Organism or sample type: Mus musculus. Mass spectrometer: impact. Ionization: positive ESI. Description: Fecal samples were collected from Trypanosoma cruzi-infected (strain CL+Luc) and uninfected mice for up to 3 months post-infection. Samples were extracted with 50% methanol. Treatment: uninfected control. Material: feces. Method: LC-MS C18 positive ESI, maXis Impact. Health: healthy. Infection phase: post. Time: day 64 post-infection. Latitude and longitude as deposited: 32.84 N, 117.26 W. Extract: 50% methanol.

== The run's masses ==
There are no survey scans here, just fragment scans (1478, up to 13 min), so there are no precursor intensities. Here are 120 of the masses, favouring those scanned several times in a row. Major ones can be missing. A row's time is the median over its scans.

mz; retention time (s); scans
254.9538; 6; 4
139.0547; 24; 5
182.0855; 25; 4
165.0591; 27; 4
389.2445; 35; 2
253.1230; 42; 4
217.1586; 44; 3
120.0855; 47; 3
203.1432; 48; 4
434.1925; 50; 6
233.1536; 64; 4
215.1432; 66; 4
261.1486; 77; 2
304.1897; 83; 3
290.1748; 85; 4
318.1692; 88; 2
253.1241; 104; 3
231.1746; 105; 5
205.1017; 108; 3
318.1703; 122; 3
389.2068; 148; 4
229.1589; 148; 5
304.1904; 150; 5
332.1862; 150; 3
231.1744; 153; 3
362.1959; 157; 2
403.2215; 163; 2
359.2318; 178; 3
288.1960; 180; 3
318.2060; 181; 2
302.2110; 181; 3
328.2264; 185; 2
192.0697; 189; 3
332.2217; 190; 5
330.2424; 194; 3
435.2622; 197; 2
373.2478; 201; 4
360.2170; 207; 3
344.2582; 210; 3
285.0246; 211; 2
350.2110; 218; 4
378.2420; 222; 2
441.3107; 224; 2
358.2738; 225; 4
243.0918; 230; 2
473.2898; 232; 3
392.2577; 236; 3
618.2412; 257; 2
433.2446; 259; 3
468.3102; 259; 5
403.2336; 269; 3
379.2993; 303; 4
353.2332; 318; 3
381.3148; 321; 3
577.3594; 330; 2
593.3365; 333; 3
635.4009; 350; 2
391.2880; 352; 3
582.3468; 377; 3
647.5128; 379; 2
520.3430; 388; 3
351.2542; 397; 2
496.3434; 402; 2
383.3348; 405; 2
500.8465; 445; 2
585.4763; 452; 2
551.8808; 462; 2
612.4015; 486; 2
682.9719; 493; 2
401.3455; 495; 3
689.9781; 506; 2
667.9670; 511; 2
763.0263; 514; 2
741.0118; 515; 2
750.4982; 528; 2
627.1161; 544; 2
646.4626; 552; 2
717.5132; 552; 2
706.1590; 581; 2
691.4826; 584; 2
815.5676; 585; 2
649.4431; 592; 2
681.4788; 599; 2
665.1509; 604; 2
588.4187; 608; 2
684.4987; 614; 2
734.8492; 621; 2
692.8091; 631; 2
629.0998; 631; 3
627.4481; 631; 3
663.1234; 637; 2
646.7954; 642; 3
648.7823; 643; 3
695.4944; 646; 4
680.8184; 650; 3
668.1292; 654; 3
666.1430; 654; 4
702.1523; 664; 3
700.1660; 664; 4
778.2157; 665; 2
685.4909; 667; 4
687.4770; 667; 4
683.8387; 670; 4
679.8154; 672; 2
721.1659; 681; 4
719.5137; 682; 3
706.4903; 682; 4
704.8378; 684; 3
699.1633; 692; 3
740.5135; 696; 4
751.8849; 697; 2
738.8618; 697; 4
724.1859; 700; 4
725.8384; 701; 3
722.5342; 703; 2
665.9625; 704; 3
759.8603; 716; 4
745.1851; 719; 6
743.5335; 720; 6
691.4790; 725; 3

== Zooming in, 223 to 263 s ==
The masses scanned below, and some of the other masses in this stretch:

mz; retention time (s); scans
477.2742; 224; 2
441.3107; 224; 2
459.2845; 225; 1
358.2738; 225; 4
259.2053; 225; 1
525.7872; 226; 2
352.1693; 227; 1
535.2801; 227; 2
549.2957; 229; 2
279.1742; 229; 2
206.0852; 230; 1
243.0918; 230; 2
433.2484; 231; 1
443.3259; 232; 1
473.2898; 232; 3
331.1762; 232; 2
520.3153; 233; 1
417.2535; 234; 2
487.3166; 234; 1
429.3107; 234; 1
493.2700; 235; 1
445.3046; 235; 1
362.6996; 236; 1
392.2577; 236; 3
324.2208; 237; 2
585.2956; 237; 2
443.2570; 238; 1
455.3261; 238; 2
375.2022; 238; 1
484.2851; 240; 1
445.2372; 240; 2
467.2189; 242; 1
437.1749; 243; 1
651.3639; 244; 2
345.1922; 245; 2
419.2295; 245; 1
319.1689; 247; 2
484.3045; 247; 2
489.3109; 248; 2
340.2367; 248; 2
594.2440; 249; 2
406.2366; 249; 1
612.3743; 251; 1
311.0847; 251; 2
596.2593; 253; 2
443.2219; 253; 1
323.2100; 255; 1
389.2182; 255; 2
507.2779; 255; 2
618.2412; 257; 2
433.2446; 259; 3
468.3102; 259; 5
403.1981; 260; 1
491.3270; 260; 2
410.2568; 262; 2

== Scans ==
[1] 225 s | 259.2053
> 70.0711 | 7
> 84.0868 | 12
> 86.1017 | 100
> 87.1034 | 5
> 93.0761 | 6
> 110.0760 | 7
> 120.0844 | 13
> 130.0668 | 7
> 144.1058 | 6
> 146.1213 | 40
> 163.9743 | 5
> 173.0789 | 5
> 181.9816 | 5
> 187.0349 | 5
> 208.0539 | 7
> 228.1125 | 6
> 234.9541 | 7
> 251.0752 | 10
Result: Ion formula probably C13H27N2O3+. This scan alone may not settle the call. Much of the strong signal is not assigned to this ion.

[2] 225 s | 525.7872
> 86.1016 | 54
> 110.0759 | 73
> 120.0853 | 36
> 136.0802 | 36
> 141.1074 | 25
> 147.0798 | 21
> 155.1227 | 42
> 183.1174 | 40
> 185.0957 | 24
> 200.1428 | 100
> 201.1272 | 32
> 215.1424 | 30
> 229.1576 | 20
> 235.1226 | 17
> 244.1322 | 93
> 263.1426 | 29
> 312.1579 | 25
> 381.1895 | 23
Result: Formula: undetermined. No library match.

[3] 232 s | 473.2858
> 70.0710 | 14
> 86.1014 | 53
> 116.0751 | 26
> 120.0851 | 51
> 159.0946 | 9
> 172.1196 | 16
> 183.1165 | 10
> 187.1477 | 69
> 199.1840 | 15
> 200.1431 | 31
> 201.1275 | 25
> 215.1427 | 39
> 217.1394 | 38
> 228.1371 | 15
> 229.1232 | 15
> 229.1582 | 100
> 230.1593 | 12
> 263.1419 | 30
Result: Ion formula probably C22H41N4O5S+. This scan alone may not settle the call.

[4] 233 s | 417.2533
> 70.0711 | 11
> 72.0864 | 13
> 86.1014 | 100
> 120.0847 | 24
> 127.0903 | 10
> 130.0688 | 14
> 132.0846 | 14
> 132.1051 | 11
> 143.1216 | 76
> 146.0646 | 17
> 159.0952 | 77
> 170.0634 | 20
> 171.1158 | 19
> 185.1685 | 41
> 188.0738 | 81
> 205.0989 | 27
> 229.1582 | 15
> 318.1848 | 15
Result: Composition C22H33N4O4+; not identified further. Much of the strong signal is not assigned to this ion.

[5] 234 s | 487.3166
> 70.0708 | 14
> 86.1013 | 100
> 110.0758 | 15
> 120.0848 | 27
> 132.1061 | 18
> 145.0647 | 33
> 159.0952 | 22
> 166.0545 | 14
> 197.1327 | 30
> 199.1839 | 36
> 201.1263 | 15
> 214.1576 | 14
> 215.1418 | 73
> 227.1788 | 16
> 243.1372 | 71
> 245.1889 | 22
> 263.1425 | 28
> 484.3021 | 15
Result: Likely formula C23H42N4O7 ([M+H]+, ion C23H43N4O7+).

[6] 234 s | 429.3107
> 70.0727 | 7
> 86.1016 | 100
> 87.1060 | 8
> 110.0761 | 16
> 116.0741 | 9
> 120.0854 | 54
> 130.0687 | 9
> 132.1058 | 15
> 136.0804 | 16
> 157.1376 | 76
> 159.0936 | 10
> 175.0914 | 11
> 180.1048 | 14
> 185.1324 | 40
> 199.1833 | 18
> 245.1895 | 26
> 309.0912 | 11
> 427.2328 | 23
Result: Likely formula C21H40N4O5 ([M+H]+, ion C21H41N4O5+). Much of the strong signal is not assigned to this ion.

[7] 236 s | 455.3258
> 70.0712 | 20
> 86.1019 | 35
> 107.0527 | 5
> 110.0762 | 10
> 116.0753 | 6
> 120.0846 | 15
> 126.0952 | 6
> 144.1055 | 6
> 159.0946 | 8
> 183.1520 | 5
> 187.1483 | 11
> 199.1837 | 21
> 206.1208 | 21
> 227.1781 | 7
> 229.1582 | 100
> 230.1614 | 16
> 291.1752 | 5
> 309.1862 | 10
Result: Likely formula C23H42N4O5 ([M+H]+, ion C23H43N4O5+). Much of the strong signal is not assigned to this ion.

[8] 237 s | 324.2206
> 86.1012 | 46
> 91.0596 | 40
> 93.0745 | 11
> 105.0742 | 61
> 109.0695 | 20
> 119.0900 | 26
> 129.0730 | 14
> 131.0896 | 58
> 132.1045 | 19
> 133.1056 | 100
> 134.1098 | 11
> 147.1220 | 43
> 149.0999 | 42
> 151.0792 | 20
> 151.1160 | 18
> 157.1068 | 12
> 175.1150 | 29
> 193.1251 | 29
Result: Ion formula probably C18H30NO4+. Much of the strong signal is not assigned to this ion.

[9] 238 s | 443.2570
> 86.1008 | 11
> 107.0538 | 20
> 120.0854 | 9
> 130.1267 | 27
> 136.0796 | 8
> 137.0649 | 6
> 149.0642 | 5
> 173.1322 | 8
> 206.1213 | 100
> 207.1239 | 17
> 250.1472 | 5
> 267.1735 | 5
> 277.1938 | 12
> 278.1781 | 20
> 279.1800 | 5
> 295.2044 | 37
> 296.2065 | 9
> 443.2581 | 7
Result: Ion formula probably C25H35N2O5+. This scan alone may not settle the call. Much of the strong signal is not assigned to this ion.

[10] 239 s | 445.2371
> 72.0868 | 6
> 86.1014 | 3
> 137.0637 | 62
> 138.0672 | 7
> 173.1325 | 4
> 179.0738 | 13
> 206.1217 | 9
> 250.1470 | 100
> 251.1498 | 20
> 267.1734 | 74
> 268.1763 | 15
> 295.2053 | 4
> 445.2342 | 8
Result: [M+H]+ of C24H32N2O6; best candidate, uncertain: JBIR-94, COc1cc(CCC(=O)NCCCCNC(=O)CCc2ccc(O)c(OC)c2)ccc1O. Likely class: Phenols.
Ranked candidates for C24H32N2O6 [M+H]+: JBIR-94, COc1cc(CCC(=O)NCCCCNC(=O)CCc2ccc(O)c(OC)c2)ccc1O, p=0.67; other, p=0.33

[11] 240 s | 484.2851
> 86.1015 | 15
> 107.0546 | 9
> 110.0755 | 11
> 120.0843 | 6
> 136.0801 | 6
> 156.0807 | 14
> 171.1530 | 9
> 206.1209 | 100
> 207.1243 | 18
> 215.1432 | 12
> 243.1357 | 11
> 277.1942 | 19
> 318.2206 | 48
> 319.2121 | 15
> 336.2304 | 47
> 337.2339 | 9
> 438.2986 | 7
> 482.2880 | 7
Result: Ion formula probably C27H38N3O5+. This scan alone may not settle the call.

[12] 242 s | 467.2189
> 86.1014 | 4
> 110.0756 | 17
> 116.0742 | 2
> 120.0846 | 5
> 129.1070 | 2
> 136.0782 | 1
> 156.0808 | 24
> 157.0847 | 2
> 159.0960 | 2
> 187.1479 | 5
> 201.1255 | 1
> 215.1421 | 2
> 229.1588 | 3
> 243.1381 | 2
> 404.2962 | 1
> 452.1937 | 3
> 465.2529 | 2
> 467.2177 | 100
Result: Appears at about the same time as scan 10, and the two masses fit one molecule, C24H32N2O6, as [M+H]+ there and [M+Na]+ here. So this ion is probably C24H32N2NaO6+.

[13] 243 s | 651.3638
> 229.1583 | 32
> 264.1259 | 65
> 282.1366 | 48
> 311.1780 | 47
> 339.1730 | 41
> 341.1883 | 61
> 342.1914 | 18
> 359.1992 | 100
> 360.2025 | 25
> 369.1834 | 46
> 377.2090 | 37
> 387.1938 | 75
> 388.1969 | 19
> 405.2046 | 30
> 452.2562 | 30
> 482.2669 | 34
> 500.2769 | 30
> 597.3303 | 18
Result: Neutral losses: 3 H2O to 597.3303. Likely formula C32H50N4O10 ([M+H]+, ion C32H51N4O10+). Likely class: Carboxylic acids and derivatives. This scan alone may not settle the call.
Ranked candidates for C32H50N4O10 [M+H]+: CC(C)CC(NC(=O)C(Cc1ccccc1)NCC(=O)C(O)C(O)C(O)CO)C(=O)NC(CC(C)C)C(=O)N1CCCC1C(=O)O (in silico), p=0.14; other, p=0.86

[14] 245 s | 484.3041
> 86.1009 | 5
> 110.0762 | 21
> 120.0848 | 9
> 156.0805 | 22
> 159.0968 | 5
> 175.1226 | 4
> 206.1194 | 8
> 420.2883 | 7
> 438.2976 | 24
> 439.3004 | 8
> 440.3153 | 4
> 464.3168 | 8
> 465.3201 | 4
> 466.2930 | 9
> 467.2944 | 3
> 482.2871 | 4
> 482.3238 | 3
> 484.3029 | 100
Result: Neutral losses: H2O to 466.2930, CO2 to 440.3153, CH2O2 to 438.2976, CH2O2 + H2O to 420.2883. Formula: undetermined. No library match.

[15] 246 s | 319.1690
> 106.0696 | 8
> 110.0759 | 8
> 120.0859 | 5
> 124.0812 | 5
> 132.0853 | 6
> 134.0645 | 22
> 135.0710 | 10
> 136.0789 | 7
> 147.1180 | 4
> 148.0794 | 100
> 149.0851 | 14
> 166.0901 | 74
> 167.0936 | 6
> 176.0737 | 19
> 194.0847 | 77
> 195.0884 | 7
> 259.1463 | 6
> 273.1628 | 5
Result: Ion formula probably C17H23N2O4+. This scan alone may not settle the call. Much of the strong signal is not assigned to this ion.

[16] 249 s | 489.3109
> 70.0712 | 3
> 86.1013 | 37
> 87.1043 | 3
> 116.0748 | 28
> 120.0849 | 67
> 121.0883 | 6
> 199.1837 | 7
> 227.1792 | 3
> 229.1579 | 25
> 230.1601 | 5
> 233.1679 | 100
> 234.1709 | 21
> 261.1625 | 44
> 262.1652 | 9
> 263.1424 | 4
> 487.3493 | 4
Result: Likely formula C26H40N4O5 ([M+H]+, ion C26H41N4O5+). Likely class: Polypeptides. This scan alone may not settle the call.

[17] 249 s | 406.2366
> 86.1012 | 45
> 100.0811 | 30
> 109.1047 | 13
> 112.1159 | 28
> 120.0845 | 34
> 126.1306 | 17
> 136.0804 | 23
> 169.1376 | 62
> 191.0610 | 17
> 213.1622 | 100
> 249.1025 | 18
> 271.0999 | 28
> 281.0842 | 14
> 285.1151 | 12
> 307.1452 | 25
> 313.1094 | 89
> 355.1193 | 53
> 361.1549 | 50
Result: Ion formula probably C21H32N3O5+. This scan alone may not settle the call. Much of the strong signal is not assigned to this ion.

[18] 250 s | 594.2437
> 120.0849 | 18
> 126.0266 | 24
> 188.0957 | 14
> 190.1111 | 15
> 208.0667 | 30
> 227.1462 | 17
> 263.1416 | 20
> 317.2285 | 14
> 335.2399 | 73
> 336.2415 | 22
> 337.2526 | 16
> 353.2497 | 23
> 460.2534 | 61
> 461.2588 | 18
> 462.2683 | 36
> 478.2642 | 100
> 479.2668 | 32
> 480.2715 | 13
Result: Likely formula C26H43NO10S2 ([M+H]+, ion C26H44NO10S2+). Likely class: Steroids and steroid derivatives.
Ranked candidates for C26H43NO10S2 [M+H]+: CC(CCC(=O)NCCS(=O)(=O)O)C1CCC2C3C(=O)CC4CC(OS(=O)(=O)O)CCC4(C)C3CC(O)C12C (in silico), p=0.04; CC(CCC(=O)NCCS(=O)(=O)O)C1CCC2C3C(OS(=O)(=O)O)CC4CC(=O)CCC4(C)C3CC(O)C12C (in silico), p=0.03; CC(CCC(=O)NCCS(=O)(=O)O)C1CCC2C3C(O)CC4CC(=O)CCC4(C)C3CC(OS(=O)(=O)O)C12C (in silico), p=0.03; other, p=0.90

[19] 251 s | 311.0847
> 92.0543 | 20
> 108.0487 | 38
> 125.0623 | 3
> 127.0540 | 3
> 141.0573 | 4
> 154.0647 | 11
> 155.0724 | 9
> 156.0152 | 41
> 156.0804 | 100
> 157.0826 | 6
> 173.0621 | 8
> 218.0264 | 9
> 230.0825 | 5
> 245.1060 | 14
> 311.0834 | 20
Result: [M+H]+ of C12H14N4O4S, probably Sulfadimethoxine, COc1cc(NS(=O)(=O)c2ccc(N)cc2)nc(OC)n1. Likely class: Benzene and substituted derivatives.
Ranked candidates for C12H14N4O4S [M+H]+: Sulfadimethoxine, COc1cc(NS(=O)(=O)c2ccc(N)cc2)nc(OC)n1, p=0.79; sulphamoprine, COc1cc(OC)nc(NS(=O)(=O)c2ccc(N)cc2)n1, p=0.09; Sulfadoxine, COc1ncnc(NS(=O)(=O)c2ccc(N)cc2)c1OC, p=0.05; other, p=0.07

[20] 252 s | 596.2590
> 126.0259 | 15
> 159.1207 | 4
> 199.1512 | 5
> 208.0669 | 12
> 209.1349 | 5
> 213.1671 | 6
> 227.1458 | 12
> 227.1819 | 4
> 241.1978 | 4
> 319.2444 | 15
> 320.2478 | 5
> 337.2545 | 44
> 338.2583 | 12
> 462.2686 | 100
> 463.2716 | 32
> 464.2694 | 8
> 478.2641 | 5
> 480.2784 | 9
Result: Tentatively 3-Sulfocholyltaurine, CC(CCC(=O)NCCS(=O)(=O)O)C1CCC2C3C(O)CC4CC(OS(=O)(=O)O)CCC4(C)C3CC(O)C12C or a related isomer (C26H45NO10S2, [M+H]+). Likely class: Steroids and steroid derivatives.
Ranked candidates for C26H45NO10S2 [M+H]+: 3-Sulfocholyltaurine, CC(CCC(=O)NCCS(=O)(=O)O)C1CCC2C3C(O)CC4CC(OS(=O)(=O)O)CCC4(C)C3CC(O)C12C, p=0.40; CC(CCC(=O)NCCS(=O)(=O)O)C1CCC2C3C(OS(=O)(=O)O)CC4CC(O)CCC4(C)C3CC(O)C12C, p=0.13; CC(CCC(=O)NCCS(=O)(=O)O)C1CCC2C3C(OS(=O)(=O)O)C(O)C4CC(O)CCC4(C)C3CCC12C, p=0.06; other, p=0.41

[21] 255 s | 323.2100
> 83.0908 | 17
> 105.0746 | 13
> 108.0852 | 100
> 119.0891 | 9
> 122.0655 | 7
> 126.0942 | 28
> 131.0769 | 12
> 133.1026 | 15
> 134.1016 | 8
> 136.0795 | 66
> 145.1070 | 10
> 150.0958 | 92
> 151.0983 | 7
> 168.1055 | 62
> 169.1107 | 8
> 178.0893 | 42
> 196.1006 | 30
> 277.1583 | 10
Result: Formula: undetermined. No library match.

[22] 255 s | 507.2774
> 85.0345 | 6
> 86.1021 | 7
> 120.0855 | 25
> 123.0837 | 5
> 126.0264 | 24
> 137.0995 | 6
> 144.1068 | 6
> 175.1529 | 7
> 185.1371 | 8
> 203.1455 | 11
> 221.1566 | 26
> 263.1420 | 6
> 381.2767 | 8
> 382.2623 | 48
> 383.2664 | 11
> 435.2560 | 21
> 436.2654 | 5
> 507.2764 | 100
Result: Ion formula probably C23H43N2O8S+.

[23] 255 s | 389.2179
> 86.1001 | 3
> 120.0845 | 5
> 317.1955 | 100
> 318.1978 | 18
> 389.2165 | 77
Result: [M+Na]+ of C17H34O8; best candidate, uncertain: CCCCOCCOCCOCCOCCOCCOCCC(=O)O. This scan alone may not settle the call.
Ranked candidates for C17H34O8 [M+Na]+: CCCCOCCOCCOCCOCCOCCOCCC(=O)O, p=0.63; other, p=0.37

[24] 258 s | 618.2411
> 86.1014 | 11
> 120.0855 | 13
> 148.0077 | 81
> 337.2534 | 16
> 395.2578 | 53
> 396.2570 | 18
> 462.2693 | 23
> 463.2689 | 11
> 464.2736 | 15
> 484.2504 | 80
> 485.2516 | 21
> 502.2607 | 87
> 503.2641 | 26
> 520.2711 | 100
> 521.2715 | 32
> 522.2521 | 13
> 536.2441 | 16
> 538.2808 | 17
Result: Appears at about the same time as scan 20, and the two masses fit one molecule, C26H45NO10S2, as [M+H]+ there and [M+Na]+ here. Tentatively 3-Sulfocholyltaurine, CC(CCC(=O)NCCS(=O)(=O)O)C1CCC2C3C(O)CC4CC(OS(=O)(=O)O)CCC4(C)C3CC(O)C12C or a related isomer (C26H45NO10S2, [M+Na]+). Likely class: Steroids and steroid derivatives.
Ranked candidates for C26H45NO10S2 [M+Na]+: 3-Sulfocholyltaurine, CC(CCC(=O)NCCS(=O)(=O)O)C1CCC2C3C(O)CC4CC(OS(=O)(=O)O)CCC4(C)C3CC(O)C12C, p=0.13; CC(CCC(=O)NCCS(=O)(=O)O)C1CCC2C3C(OS(=O)(=O)O)CC4CC(O)CCC4(C)C3CC(O)C12C, p=0.09; CC(CCC(=O)NCCS(=O)(=O)O)C1CCC2C3C(OS(=O)(=O)O)C(O)C4CC(O)CCC4(C)C3CCC12C, p=0.07; other, p=0.71

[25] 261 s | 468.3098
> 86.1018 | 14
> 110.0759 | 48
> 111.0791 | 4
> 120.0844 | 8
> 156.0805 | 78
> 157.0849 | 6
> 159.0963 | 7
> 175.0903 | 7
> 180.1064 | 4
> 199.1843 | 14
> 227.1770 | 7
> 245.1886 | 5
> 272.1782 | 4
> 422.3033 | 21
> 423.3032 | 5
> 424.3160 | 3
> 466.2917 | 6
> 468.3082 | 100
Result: Neutral losses: CH2O2 to 422.3033. Likely formula C24H41N3O6 ([M+H]+, ion C24H42N3O6+). This scan alone may not settle the call.

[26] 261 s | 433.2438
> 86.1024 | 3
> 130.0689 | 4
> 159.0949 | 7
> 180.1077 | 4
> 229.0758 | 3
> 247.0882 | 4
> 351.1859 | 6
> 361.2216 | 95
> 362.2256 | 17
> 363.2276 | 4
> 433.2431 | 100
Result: Ion formula probably C19H38NaO9+.
Ranked candidates for C19H38O9 [M+Na]+: CCCCOCCOCCOCCOCCOCCOCCOCCC(=O)O, p=0.23; other, p=0.77

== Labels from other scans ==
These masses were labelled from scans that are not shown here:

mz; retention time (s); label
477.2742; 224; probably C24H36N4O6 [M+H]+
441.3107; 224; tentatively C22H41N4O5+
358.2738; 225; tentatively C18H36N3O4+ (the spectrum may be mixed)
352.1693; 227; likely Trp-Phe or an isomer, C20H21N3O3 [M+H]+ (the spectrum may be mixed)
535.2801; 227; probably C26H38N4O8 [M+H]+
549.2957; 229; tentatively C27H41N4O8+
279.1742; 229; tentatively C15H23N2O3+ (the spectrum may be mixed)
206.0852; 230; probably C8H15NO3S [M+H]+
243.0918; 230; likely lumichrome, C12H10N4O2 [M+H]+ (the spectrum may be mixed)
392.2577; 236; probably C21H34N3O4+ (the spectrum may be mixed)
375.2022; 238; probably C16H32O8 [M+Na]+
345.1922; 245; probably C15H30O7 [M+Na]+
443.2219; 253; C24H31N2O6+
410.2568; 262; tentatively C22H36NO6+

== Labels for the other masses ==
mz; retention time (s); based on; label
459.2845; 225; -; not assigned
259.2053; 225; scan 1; tentatively C13H27N2O3+ (the spectrum may be mixed)
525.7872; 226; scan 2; not assigned
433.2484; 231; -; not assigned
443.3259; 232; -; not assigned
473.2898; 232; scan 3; tentatively C22H41N4O5S+
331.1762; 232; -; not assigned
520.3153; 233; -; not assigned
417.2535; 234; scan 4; probably C22H33N4O4+ (the spectrum may be mixed)
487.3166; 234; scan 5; probably C23H42N4O7 [M+H]+
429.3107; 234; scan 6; probably C21H40N4O5 [M+H]+ (the spectrum may be mixed)
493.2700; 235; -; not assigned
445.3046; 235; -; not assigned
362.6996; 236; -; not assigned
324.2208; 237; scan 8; tentatively C18H30NO4+ (the spectrum may be mixed)
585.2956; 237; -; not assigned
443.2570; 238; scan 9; tentatively C25H35N2O5+ (the spectrum may be mixed)
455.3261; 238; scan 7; probably C23H42N4O5 [M+H]+ (the spectrum may be mixed)
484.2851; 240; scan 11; tentatively C27H38N3O5+
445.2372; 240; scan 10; tentatively JBIR-94, C24H32N2O6 [M+H]+
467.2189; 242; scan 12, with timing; probably [M+Na]+ of the molecule that gives 445.2372 (tentatively JBIR-94)
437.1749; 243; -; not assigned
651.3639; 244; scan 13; probably C32H50N4O10 [M+H]+
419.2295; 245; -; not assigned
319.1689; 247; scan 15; tentatively C17H23N2O4+ (the spectrum may be mixed)
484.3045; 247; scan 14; not assigned
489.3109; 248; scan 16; probably C26H40N4O5 [M+H]+
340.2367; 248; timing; probably [M+NH4]+ of the molecule that gives 345.1922 (C15H30O7)
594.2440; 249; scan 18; probably C26H43NO10S2 [M+H]+
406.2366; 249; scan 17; tentatively C21H32N3O5+ (the spectrum may be mixed)
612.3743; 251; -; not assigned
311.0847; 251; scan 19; likely Sulfadimethoxine, C12H14N4O4S [M+H]+, often an added standard
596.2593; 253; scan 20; tentatively 3-Sulfocholyltaurine or an isomer, C26H45NO10S2 [M+H]+
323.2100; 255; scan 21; not assigned
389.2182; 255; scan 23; tentatively CCCCOCCOCCOCCOCCOCCOCCC(=O)O, C17H34O8 [M+Na]+, usually a lab contaminant
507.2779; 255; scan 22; tentatively C23H43N2O8S+
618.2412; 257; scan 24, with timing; probably [M+Na]+ of the molecule that gives 596.2593 (tentatively 3-Sulfocholyltaurine or an isomer)
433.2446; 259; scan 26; tentatively C19H38NaO9+
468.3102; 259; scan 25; probably C24H41N3O6 [M+H]+
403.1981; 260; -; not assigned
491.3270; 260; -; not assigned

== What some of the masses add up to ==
- At 240 s, 2 masses probably come from one molecule, tentatively JBIR-94 (C24H32N2O6): 445.2372 [M+H]+ and 467.2189 [M+Na]+.
- At 245 s, 2 masses probably come from one molecule, C15H30O7: 345.1922 [M+Na]+ and 340.2367 [M+NH4]+.
- At 253 s, 2 masses probably come from one molecule, tentatively 3-Sulfocholyltaurine or an isomer (C26H45NO10S2): 596.2593 [M+H]+ and 618.2412 [M+Na]+.